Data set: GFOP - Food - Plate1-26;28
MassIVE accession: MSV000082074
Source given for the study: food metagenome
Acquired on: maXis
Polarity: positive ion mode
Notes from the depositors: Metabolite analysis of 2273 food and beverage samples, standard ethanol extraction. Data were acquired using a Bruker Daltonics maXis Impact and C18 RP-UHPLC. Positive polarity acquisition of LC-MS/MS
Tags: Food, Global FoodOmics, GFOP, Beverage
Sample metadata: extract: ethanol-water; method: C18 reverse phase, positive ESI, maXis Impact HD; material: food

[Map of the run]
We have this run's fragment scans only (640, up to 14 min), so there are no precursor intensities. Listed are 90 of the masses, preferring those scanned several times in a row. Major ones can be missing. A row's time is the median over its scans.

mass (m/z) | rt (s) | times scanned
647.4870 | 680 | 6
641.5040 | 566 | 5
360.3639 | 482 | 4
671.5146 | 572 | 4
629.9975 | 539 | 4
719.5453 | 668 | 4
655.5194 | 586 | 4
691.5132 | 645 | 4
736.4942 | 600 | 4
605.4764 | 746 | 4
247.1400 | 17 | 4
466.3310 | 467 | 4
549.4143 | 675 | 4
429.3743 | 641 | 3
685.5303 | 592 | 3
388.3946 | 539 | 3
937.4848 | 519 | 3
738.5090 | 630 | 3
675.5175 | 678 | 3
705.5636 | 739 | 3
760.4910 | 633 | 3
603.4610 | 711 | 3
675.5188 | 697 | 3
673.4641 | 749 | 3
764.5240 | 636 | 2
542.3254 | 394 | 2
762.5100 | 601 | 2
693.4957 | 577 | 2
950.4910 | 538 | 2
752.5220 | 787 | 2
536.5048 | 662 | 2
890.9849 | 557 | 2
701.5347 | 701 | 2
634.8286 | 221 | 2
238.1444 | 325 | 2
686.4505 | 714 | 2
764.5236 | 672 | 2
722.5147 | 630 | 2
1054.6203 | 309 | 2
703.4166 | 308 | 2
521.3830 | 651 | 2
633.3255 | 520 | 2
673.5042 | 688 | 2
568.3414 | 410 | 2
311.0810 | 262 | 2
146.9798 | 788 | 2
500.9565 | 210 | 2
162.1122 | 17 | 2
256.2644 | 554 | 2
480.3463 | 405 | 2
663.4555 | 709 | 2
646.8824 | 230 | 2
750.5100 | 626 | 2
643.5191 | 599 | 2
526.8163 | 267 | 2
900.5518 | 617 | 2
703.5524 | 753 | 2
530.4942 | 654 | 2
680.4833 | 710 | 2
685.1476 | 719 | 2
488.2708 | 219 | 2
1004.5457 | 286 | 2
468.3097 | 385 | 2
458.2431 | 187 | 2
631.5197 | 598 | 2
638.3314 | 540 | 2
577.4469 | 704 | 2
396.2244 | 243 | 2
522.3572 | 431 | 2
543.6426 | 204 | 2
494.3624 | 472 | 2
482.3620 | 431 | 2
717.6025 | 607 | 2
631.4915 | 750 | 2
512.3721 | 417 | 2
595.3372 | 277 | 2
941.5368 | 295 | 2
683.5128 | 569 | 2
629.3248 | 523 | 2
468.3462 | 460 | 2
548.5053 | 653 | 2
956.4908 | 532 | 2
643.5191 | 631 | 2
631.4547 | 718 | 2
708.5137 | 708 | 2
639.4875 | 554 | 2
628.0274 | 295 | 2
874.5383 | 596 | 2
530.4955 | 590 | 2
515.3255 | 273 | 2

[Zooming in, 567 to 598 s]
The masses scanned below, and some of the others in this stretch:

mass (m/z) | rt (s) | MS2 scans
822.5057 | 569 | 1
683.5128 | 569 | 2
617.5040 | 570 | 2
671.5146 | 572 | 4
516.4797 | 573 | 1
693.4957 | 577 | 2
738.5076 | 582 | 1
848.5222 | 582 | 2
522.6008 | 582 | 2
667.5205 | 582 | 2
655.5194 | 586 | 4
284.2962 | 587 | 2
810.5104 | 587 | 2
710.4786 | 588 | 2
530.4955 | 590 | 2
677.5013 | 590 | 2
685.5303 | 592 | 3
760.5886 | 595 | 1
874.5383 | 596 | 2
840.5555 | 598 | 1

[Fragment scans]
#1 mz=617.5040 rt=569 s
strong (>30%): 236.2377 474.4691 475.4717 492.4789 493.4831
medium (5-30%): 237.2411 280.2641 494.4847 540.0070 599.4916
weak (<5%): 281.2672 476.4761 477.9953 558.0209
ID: Ion C34H70N2O5P+, likely [M+H]+ of C34H69N2O5P; structure open. Estimated probability 0.96.
Candidates for C34H69N2O5P [M+H]+, with the chance of each: CCCCCCCCCCCC=CC(O)C(COP(=O)(O)CCN)NC(=O)CCCCCCCCCCCCCCC (in silico) 0.22; other 0.78

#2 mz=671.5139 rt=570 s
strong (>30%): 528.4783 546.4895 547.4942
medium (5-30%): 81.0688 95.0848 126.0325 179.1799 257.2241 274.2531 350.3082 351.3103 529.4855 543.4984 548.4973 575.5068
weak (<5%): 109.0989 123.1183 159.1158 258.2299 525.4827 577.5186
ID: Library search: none. No formula scored well. By mass alone: 95.0848 C7H11+, 81.0688 C6H9+.

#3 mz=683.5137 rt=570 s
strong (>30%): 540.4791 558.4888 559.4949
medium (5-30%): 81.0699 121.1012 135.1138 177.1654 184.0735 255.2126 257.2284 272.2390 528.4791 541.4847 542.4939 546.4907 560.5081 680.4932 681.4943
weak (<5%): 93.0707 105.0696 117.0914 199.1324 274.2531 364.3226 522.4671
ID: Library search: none. No formula scored well. By mass alone: 121.1012 C9H13+, 81.0699 C6H9+.

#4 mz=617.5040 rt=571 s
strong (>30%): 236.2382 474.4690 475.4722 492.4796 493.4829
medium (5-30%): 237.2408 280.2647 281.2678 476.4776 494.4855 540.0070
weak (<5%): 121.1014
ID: Ion C34H70N2O5P+, likely [M+H]+ of C34H69N2O5P; structure open.

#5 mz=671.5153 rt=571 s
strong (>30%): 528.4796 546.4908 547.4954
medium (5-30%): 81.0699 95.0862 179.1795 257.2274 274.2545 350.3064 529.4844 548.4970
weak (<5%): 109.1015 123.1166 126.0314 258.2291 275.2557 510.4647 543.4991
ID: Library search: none. No formula scored well. By mass alone: 95.0862 C7H11+, 81.0699 C6H9+.

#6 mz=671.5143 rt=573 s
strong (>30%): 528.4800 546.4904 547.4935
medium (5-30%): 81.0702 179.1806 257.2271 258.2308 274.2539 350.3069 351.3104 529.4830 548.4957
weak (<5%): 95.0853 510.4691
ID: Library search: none. Tentative formulas, best first: C37H72N2O6P+ 0.28. By mass alone: 81.0702 C6H9+.

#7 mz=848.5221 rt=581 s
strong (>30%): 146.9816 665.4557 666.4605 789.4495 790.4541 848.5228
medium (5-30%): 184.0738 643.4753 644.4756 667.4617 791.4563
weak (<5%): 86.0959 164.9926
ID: Likely the lipid PC 40:10 (C48H76NO8P, [M+Na]+). Estimated probability 0.74.

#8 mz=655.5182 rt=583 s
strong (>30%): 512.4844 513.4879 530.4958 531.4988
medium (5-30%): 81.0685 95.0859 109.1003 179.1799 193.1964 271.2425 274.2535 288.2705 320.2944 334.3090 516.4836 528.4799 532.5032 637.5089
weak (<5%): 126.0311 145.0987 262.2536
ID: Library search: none. No formula scored well. By mass alone: 109.1003 C8H13+, 95.0859 C7H11+.

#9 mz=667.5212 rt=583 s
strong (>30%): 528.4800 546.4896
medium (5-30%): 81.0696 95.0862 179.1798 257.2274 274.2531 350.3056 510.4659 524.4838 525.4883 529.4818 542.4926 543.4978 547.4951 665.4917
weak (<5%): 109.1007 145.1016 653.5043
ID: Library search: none. No formula scored well. By mass alone: 95.0862 C7H11+, 81.0696 C6H9+.

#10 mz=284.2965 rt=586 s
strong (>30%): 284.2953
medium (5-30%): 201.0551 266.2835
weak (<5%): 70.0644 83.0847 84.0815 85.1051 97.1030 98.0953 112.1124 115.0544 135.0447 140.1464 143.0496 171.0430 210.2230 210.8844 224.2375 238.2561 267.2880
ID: Ion C18H38NO+, likely [M+H]+ of C18H37NO; structure open. Estimated probability 0.83.

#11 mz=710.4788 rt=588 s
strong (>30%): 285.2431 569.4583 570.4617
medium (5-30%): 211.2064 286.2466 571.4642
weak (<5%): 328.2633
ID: PE 34:5, C39H68NO8P, [M+H]+; phosphatidylethanolamine by its class-specific fragments. Only the total of carbons and double bonds is known.

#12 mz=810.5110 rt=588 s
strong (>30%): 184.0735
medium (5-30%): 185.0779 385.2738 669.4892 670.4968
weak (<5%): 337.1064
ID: Ion formula probably C47H73NO8P+. Estimated probability 0.79. Likely class: Glycerophospholipids.

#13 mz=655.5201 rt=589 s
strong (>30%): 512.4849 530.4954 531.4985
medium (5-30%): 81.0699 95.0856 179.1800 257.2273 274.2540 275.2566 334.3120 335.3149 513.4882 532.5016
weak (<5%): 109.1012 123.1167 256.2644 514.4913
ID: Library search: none. No formula scored well. By mass alone: 95.0856 C7H11+, 81.0699 C6H9+.

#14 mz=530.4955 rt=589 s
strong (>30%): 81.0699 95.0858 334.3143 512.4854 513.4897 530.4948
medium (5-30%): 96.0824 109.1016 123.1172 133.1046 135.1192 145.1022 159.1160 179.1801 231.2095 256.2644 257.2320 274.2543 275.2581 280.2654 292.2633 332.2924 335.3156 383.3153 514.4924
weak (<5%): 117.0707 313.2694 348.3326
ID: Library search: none. No formula scored well. By mass alone: 159.1160 C12H15+, 123.1172 C9H15+, 109.1016 C8H13+, 95.0858 C7H11+, 81.0699 C6H9+.

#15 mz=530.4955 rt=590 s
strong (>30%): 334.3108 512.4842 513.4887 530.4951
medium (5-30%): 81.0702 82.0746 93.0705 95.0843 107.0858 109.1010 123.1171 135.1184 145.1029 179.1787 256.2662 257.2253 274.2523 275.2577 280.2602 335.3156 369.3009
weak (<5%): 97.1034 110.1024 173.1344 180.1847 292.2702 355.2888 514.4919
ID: The ion is best explained as C35H64NO2+.

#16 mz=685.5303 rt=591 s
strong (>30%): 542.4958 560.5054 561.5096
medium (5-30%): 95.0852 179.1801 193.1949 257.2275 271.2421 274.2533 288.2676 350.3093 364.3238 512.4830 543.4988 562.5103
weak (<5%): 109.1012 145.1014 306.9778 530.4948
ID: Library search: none. Tentative formulas, best first: C38H74N2O6P+ 0.27. By mass alone: 95.0852 C7H11+.

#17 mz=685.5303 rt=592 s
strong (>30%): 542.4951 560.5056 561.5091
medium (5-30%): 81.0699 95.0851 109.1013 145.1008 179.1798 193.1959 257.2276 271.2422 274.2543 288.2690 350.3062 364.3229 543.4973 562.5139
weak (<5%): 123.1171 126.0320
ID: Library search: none. No formula scored well. By mass alone: 145.1008 C11H13+, 109.1013 C8H13+, 95.0851 C7H11+, 81.0699 C6H9+.

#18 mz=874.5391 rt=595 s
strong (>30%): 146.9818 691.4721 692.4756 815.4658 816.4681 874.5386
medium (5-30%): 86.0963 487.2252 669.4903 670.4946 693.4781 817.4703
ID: Lipid PC 42:11 (C50H78NO8P, [M+Na]+); chains and positions are not fixed. Estimated probability 0.97.

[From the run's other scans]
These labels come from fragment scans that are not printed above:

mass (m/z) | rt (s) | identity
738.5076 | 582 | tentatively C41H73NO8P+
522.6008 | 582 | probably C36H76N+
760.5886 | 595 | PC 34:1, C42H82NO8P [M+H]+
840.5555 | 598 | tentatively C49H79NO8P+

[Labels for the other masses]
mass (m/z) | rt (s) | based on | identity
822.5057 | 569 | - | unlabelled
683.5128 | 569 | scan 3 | unlabelled
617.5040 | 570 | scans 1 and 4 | probably C34H69N2O5P [M+H]+
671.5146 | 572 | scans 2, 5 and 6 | unlabelled
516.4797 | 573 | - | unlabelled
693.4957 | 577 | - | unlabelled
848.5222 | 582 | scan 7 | likely PC 40:10, C48H76NO8P [M+Na]+
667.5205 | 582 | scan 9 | unlabelled
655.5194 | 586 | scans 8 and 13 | unlabelled
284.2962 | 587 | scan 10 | probably C18H37NO [M+H]+
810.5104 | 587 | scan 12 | tentatively C47H73NO8P+
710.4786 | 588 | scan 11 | PE 34:5, C39H68NO8P [M+H]+
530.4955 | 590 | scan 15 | C35H64NO2+
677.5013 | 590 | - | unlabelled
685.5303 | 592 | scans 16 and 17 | unlabelled
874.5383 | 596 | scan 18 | PC 42:11, C50H78NO8P [M+Na]+